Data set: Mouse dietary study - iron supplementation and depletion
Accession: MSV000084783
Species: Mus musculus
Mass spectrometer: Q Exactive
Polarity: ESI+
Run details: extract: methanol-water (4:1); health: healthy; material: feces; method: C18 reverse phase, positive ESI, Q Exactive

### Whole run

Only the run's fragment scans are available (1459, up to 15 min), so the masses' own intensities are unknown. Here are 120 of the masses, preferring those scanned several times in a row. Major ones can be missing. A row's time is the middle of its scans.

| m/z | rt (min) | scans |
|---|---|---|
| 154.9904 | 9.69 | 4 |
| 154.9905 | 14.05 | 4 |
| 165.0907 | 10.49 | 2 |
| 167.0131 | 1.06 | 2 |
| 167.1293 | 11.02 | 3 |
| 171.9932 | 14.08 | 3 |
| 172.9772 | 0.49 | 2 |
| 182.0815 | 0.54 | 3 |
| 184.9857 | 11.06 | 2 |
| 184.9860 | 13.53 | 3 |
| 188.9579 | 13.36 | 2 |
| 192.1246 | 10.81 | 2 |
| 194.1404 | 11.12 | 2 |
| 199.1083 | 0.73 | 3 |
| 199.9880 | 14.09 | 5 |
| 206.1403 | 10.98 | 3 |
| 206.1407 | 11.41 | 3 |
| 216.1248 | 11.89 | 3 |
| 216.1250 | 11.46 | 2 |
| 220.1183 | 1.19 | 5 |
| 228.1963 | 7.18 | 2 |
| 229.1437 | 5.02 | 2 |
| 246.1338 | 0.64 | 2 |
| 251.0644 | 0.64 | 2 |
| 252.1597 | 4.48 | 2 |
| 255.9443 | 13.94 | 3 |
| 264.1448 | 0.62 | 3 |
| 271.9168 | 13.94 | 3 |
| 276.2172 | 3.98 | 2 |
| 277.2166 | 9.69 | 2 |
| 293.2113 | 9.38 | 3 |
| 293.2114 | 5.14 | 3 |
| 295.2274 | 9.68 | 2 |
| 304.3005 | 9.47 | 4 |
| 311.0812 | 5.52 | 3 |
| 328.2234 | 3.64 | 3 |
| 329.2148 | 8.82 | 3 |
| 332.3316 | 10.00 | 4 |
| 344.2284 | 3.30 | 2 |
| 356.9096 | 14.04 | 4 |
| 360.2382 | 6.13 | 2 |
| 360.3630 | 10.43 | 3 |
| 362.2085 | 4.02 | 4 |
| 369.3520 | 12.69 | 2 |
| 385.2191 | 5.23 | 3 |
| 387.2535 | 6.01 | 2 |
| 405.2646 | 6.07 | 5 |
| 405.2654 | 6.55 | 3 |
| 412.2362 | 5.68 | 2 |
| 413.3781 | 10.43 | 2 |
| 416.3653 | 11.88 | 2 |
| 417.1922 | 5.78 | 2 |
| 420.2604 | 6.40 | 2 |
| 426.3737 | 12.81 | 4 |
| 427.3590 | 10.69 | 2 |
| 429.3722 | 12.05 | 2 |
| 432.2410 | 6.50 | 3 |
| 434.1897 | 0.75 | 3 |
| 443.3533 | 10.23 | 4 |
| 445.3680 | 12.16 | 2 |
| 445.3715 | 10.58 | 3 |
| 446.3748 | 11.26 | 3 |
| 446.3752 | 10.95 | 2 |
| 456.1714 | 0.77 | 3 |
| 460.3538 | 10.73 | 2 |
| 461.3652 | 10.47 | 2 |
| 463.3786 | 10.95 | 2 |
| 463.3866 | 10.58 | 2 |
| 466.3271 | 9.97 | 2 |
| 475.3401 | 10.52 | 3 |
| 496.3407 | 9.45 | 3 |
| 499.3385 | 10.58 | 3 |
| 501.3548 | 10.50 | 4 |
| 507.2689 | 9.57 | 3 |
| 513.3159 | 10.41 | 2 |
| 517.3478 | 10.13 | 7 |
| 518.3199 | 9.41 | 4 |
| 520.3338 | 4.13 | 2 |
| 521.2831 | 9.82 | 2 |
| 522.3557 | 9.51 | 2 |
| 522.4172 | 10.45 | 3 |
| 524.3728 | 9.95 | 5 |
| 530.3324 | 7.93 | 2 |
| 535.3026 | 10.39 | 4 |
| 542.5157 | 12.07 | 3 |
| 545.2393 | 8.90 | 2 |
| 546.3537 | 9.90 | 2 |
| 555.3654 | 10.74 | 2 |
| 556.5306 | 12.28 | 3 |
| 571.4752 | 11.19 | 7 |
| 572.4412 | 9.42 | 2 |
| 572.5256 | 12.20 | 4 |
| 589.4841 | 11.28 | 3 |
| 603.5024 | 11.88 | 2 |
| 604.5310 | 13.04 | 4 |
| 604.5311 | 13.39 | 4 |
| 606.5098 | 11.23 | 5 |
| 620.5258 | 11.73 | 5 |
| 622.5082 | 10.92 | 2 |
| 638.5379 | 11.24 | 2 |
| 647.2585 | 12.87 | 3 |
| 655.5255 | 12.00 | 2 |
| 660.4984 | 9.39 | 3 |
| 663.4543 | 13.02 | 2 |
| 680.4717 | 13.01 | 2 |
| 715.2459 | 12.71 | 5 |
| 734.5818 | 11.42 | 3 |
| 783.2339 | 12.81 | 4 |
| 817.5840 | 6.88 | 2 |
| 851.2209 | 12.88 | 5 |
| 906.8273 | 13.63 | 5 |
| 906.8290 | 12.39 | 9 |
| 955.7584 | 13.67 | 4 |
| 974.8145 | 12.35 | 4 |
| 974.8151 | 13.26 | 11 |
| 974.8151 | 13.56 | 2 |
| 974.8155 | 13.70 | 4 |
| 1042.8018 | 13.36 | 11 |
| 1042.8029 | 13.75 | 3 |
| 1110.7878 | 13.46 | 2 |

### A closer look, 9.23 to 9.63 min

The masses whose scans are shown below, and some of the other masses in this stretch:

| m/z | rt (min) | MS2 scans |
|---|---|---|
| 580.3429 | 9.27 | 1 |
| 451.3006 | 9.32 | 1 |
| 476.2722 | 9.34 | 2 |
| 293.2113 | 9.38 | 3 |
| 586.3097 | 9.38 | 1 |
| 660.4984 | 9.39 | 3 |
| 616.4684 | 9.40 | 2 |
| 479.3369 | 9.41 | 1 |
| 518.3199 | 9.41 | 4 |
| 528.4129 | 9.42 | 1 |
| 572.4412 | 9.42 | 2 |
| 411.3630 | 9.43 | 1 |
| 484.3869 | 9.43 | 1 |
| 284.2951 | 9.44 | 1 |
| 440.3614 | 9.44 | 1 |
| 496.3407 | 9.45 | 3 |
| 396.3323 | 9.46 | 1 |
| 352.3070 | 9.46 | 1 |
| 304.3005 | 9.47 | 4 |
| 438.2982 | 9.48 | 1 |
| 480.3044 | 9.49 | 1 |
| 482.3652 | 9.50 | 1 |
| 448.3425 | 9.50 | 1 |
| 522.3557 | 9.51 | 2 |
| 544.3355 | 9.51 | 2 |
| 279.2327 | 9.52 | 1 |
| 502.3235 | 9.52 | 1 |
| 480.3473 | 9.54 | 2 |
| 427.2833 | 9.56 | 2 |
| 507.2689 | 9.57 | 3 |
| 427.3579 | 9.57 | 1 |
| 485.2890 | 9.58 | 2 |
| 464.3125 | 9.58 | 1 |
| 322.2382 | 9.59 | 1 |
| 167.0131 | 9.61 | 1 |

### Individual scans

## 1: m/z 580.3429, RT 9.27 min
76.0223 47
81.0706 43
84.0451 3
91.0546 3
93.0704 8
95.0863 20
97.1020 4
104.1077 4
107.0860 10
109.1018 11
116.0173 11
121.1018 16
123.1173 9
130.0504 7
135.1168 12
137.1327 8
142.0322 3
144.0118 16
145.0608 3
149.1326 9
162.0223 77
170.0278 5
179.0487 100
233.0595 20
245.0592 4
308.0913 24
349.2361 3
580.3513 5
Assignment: Ion C30H50N3O6S+, likely [M+H]+ of C30H49N3O6S; structure open. (p = 0.89). Likely class: Carboxylic acids and derivatives.
Peak assignments:
  76.0223 C2H6NS+
  81.0706 C6H9+
  93.0704 C7H9+
  95.0863 C7H11+
  107.0860 C8H11+
  109.1018 C8H13+
  116.0173 C4H6NOS+
  121.1018 C9H13+
  123.1173 C9H15+
  130.0504 C5H8NO3+
  135.1168 C10H15+
  137.1327 C10H17+
  144.0118 C5H6NO2S+
  149.1326 C11H17+
  162.0223 C5H8NO3S+
  170.0278 C7H8NO2S+
  179.0487 C5H11N2O3S+
  308.0913 C10H18N3O6S+
Ranked candidates for C30H49N3O6S [M+H]+:
  CC(C)=CCCC(C)=CCCC(C)=CCCC(C)=CCSCC(NC(=O)CCC(N)C(=O)O)C(=O)NCC(=O)O (47%)
  CC(C)=CCCC(C)=CCCC(C)=CCCC(C)=CCNC(CCC(=O)NC(CS)C(=O)NCC(=O)O)C(=O)O (14%)
  not listed (39%)

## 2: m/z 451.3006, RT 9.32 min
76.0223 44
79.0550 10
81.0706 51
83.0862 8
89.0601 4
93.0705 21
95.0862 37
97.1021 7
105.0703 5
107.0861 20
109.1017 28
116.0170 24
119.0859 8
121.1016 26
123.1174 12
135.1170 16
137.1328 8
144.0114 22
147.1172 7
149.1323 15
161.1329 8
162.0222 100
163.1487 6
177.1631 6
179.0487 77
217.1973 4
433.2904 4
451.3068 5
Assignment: Ion C25H43N2O3S+, likely [M+H]+ of C25H42N2O3S; structure open. (p = 0.77).
Peak assignments:
  76.0223 C2H6NS+
  79.0550 C6H7+
  81.0706 C6H9+
  83.0862 C6H11+
  93.0705 C7H9+
  95.0862 C7H11+
  97.1021 C7H13+
  105.0703 C8H9+
  107.0861 C8H11+
  109.1017 C8H13+
  116.0170 C4H6NOS+
  119.0859 C9H11+
  121.1016 C9H13+
  123.1174 C9H15+
  135.1170 C10H15+
  137.1328 C10H17+
  144.0114 C5H6NO2S+
  147.1172 C11H15+
  149.1323 C11H17+
  161.1329 C12H17+
  162.0222 C5H8NO3S+
  163.1487 C12H19+
  179.0487 C5H11N2O3S+
Ranked candidates for C25H42N2O3S [M+H]+:
  S-[(2E,6E,10E)-geranylgeranyl]-cysteinylglycine, CC(C)=CCCC(C)=CCCC(C)=CCCC(C)=CCSCC(N)C(=O)NCC(=O)O (47%)
  not listed (53%)

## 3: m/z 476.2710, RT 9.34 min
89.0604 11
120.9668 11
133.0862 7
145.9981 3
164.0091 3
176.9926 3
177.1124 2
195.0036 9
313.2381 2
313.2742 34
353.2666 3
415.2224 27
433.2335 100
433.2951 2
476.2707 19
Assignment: Low-mass fragments fit 133.0862 C6H13O3+, 89.0604 C4H9O2+. No confident formula. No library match.

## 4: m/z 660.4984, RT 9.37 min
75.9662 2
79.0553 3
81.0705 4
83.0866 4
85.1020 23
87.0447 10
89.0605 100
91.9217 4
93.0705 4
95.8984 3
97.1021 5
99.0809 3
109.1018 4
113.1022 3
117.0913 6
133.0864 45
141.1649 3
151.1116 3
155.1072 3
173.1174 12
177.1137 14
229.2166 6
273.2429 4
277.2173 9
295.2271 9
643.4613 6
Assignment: Low-mass fragments fit 133.0864 C6H13O3+, 117.0913 C6H13O2+, 89.0605 C4H9O2+, 87.0447 C4H7O2+, 85.1020 C6H13+. No confident formula. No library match.

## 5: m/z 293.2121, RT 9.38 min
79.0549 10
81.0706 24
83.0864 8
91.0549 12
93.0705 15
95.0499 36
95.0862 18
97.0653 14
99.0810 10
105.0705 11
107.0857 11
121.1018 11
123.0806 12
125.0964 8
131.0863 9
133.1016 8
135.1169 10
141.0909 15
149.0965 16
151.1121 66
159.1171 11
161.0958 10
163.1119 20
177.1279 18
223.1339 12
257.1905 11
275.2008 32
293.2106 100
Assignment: Ion formula C18H29O3+; adduct and structure open. (p = 1.00).
Peak assignments:
  79.0549 C6H7+
  81.0706 C6H9+
  83.0864 C6H11+
  91.0549 C7H7+
  93.0705 C7H9+
  95.0499 C6H7O+
  95.0862 C7H11+
  97.0653 C6H9O+
  99.0810 C6H11O+
  105.0705 C8H9+
  107.0857 C8H11+
  121.1018 C9H13+
  123.0806 C8H11O+
  125.0964 C8H13O+
  131.0863 C10H11+
  133.1016 C10H13+
  135.1169 C10H15+
  141.0909 C8H13O2+
  149.0965 C10H13O+
  151.1121 C10H15O+
  159.1171 C12H15+
  161.0958 C11H13O+
  163.1119 C11H15O+
  177.1279 C12H17O+
  223.1339 C13H19O3+ loss of C5H10
  257.1905 C18H25O+ loss of 2 H2O
  275.2008 C18H27O2+ loss of H2O
  293.2106 C18H29O3+ precursor

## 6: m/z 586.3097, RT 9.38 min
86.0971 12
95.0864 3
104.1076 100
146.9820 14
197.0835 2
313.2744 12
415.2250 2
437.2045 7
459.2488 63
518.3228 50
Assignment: Low-mass fragments fit 104.1076 C5H14NO+, 86.0971 C5H12N+. No confident formula. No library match.

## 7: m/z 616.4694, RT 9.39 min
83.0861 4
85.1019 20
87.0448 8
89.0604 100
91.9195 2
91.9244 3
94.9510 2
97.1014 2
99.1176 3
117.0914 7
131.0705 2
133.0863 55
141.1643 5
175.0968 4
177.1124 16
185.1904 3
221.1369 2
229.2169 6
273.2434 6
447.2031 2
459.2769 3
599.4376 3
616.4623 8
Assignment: Low-mass fragments fit 133.0863 C6H13O3+, 117.0914 C6H13O2+, 89.0604 C4H9O2+, 87.0448 C4H7O2+, 85.1019 C6H13+. No confident formula. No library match.

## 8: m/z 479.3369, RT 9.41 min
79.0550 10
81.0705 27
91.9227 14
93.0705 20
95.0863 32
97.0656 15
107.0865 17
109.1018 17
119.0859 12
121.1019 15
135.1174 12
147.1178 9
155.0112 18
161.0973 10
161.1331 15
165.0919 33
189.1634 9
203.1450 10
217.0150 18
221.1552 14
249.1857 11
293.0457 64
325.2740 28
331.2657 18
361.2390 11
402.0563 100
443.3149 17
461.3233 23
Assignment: Tentative composition C28H47O6+. A better scan would help confirm this. (p = 0.60).
Peak assignments:
  79.0550 C6H7+
  81.0705 C6H9+
  93.0705 C7H9+
  95.0863 C7H11+
  97.0656 C6H9O+
  107.0865 C8H11+
  109.1018 C8H13+
  119.0859 C9H11+
  121.1019 C9H13+
  135.1174 C10H15+
  147.1178 C11H15+
  161.0973 C11H13O+
  161.1331 C12H17+
  165.0919 C10H13O2+
  221.1552 C14H21O2+
  249.1857 C16H25O2+
  325.2740 C20H37O3+
  331.2657 C22H35O2+
  361.2390 C22H33O4+

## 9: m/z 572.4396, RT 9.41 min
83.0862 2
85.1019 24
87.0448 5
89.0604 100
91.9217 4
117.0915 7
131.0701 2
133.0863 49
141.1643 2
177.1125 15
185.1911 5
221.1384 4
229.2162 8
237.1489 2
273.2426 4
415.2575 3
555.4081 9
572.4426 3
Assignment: [M+NH4]+ of C28H58O10; a weak lead is CCCCCCCCCCOCCOCCOCCOCCOCCOCCOCCOCCOCCO or something close to it. (p = 0.52). Likely class: Organooxygen compounds.
Peak assignments:
  85.1019 C6H13+
  87.0448 C4H7O2+
  89.0604 C4H9O2+
  117.0915 C6H13O2+
  133.0863 C6H13O3+
  177.1125 C8H17O4+
  185.1911 C12H25O+
  229.2162 C14H29O2+
  273.2426 C16H33O3+
  572.4426 C28H62NO10+ precursor

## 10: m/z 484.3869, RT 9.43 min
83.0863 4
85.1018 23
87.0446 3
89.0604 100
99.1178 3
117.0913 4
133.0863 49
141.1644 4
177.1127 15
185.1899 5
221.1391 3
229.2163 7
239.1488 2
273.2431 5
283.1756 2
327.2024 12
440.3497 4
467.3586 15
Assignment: [M+NH4]+ of C24H50O8; a weak lead is CCCCCCCCCCOCCOCCOCCOCCOCCOCCOCCO or something close to it. (p = 0.66). Likely class: Organooxygen compounds.
Peak assignments:
  85.1018 C6H13+
  89.0604 C4H9O2+
  133.0863 C6H13O3+
  177.1127 C8H17O4+
  185.1899 C12H25O+
  229.2163 C14H29O2+
  327.2024 C14H31O8+
  467.3586 C24H51O8+ loss of NH3

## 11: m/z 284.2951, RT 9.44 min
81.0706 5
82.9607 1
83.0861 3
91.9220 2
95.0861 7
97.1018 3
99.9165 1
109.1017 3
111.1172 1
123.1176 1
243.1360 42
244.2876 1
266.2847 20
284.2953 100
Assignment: Ion formula C18H38NO+; adduct and structure open. May be an in-source fragment.

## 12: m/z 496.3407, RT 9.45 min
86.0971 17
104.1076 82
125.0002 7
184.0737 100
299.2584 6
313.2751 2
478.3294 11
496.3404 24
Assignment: Fragments are those of a lysophosphatidylcholine. Mass fits LPC 16:0, C24H50NO7P, as [M+H]+.
Peak assignments:
  86.0971 C5H12N+
  104.1076 C5H14NO+
  125.0002 C2H6O4P+
  184.0737 C5H15NO4P+
  299.2584 C18H35O3+
  478.3294 C24H49NO6P+ loss of H2O
  496.3404 C24H51NO7P+ precursor

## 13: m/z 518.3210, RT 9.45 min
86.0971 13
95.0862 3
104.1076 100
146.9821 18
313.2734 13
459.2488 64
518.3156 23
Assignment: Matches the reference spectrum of LPC 16:0: C24H50NO7P, ion [M+Na]+. The spectrum gives chain length, not branching or attachment site.
Peak assignments:
  86.0971 C5H12N+
  95.0862 C7H11+
  104.1076 C5H14NO+
  146.9821 C2H5NaO4P+
  313.2734 C19H37O3+
  459.2488 C21H41NaO7P+ loss of C3H9N

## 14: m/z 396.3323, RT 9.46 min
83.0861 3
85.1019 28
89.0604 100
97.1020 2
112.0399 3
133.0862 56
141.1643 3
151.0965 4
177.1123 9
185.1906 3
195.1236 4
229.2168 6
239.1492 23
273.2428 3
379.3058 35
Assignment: [M+NH4]+ of C20H42O6; a weak lead is 2-[2-[2-[2-(2-decoxyethoxy)ethoxy]ethoxy]ethoxy]ethanol, CCCCCCCCCCOCCOCCOCCOCCOCCO or something close to it. (p = 0.51). Likely class: Organooxygen compounds.
Peak assignments:
  85.1019 C6H13+
  89.0604 C4H9O2+
  133.0862 C6H13O3+
  177.1123 C8H17O4+
  239.1492 C10H23O6+
  379.3058 C20H43O6+ loss of NH3

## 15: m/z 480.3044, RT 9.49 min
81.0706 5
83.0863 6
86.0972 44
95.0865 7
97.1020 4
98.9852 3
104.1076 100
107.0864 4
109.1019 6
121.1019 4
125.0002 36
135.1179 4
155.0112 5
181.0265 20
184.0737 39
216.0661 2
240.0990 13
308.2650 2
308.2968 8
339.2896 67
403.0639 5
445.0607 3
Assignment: Low-mass fragments fit 109.1019 C8H13+, 104.1076 C5H14NO+, 95.0865 C7H11+, 86.0972 C5H12N+, 83.0863 C6H11+, 81.0706 C6H9+. Formula candidates: C23H43N3NaO6+ 0.08. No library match.

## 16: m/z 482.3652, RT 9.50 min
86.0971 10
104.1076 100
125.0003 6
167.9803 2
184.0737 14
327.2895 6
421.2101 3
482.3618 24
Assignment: Low-mass fragments fit 104.1076 C5H14NO+, 86.0971 C5H12N+. Formula candidates: C31H48NO3+ 0.26. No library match.

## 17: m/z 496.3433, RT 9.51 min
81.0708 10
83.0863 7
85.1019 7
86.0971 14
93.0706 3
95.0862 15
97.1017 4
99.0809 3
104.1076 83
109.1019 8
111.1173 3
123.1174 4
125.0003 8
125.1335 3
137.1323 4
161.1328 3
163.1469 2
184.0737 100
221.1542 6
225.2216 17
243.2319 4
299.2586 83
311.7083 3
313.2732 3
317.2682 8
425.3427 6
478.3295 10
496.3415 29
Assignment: Formula only (level 4): C31H45NO4, [M+H]+.
Peak assignments:
  81.0708 C6H9+
  83.0863 C6H11+
  85.1019 C6H13+
  86.0971 C5H12N+
  95.0862 C7H11+
  104.1076 C5H14NO+
  109.1019 C8H13+
  221.1542 C14H21O2+
  225.2216 C15H29O+
  243.2319 C15H31O2+
  299.2586 C18H35O3+
  425.3427 C29H45O2+ loss of C2HNO2
  496.3415 C31H46NO4+ precursor

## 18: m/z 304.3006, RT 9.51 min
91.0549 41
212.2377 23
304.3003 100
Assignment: [M]+ of C21H38N: Benzododecinium, CCCCCCCCCCCC[N+](C)(C)Cc1ccccc1, or an isomer much like it. (p = 0.97). Likely class: Benzene and substituted derivatives.
Peak assignments:
  91.0549 C7H7+
  212.2377 C14H30N+ loss of C7H8
  304.3003 C21H38N+ precursor

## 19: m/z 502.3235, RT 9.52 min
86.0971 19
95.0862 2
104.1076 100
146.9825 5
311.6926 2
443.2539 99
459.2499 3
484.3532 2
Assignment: Low-mass fragments fit 104.1076 C5H14NO+, 86.0971 C5H12N+. No confident formula. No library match.

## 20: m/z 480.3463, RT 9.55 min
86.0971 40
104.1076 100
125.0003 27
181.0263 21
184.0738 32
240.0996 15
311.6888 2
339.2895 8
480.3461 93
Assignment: Ion C24H51NO6P+, likely [M+H]+ of C24H50NO6P; structure open. (p = 0.96). Likely class: Glycerophospholipids.
Peak assignments:
  86.0971 C5H12N+
  104.1076 C5H14NO+
  125.0003 C2H6O4P+
  181.0263 C5H10O5P+
  184.0738 C5H15NO4P+
  240.0996 C8H19NO5P+
  339.2895 C21H39O3+
  480.3461 C24H51NO6P+ precursor

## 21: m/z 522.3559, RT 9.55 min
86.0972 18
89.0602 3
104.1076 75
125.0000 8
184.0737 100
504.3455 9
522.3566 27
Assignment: LPC 18:1, C26H52NO7P, [M+H]+; lysophosphatidylcholine by its class-specific fragments.
Peak assignments:
  86.0972 C5H12N+
  104.1076 C5H14NO+
  125.0000 C2H6O4P+
  184.0737 C5H15NO4P+
  504.3455 C26H51NO6P+ loss of H2O
  522.3566 C26H53NO7P+ precursor

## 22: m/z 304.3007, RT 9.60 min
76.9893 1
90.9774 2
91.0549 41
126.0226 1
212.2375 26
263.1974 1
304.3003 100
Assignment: [M]+ of C21H38N: Benzododecinium, CCCCCCCCCCCC[N+](C)(C)Cc1ccccc1, or an isomer much like it. (p = 0.97). Likely class: Benzene and substituted derivatives.
Peak assignments:
  91.0549 C7H7+
  212.2375 C14H30N+ loss of C7H8
  304.3003 C21H38N+ precursor

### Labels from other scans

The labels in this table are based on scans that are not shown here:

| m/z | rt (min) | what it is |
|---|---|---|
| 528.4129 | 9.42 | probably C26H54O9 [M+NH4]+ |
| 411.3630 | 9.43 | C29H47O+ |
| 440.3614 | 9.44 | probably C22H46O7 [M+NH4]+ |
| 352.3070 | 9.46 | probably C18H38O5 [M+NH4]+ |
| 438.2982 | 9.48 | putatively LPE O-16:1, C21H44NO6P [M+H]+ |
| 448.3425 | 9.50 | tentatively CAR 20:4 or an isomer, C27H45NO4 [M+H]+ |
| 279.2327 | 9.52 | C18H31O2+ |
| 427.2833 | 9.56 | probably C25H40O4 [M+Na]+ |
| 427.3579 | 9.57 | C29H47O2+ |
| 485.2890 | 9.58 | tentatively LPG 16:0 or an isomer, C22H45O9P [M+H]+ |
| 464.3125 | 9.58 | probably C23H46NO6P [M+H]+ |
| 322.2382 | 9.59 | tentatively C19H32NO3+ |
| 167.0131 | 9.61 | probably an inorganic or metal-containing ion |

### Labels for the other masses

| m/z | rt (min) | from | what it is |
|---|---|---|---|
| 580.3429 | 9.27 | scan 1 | probably C30H49N3O6S [M+H]+ |
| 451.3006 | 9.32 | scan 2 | probably C25H42N2O3S [M+H]+ |
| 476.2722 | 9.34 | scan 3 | no label |
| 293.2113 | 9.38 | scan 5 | C18H29O3+ |
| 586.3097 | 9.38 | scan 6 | no label |
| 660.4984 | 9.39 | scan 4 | no label |
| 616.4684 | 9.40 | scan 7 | no label |
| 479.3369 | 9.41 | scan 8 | tentatively C28H47O6+ |
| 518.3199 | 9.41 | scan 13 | putatively LPC 16:0, C24H50NO7P [M+Na]+ |
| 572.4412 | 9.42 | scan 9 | tentatively CCCCCCCCCCOCCOCCOCCOCCOCCOCCOCCOCCOCCO or an isomer, C28H58O10 [M+NH4]+, usually a lab contaminant |
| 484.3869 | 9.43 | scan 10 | tentatively CCCCCCCCCCOCCOCCOCCOCCOCCOCCOCCO or an isomer, C24H50O8 [M+NH4]+, usually a lab contaminant |
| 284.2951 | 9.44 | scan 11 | probably C18H38NO+ |
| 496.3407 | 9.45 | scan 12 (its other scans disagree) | LPC 16:0, C24H50NO7P [M+H]+ |
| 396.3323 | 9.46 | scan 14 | tentatively 2-[2-[2-[2-(2-decoxyethoxy)ethoxy]ethoxy]ethoxy]ethanol or an isomer, C20H42O6 [M+NH4]+, usually a lab contaminant |
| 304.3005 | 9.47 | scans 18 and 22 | Benzododecinium or an isomer, C21H38N [M]+, usually a lab contaminant |
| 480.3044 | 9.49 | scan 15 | no label |
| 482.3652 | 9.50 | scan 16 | no label |
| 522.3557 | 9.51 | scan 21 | LPC 18:1, C26H52NO7P [M+H]+ |
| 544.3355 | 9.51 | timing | probably [M+Na]+ of the molecule that gives 522.3557 (LPC 18:1) |
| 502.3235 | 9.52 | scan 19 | no label |
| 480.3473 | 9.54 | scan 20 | probably C24H50NO6P [M+H]+ |
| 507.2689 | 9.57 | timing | probably [M+Na]+ of the molecule that gives 485.2890 (tentatively LPG 16:0 or an isomer) |

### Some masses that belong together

- At 9.51 min, 2 masses probably come from one molecule, LPC 18:1 (C26H52NO7P): 522.3557 [M+H]+ and 544.3355 [M+Na]+.
- At 9.58 min, 2 masses probably come from one molecule, tentatively LPG 16:0 or an isomer (C22H45O9P): 485.2890 [M+H]+ and 507.2689 [M+Na]+.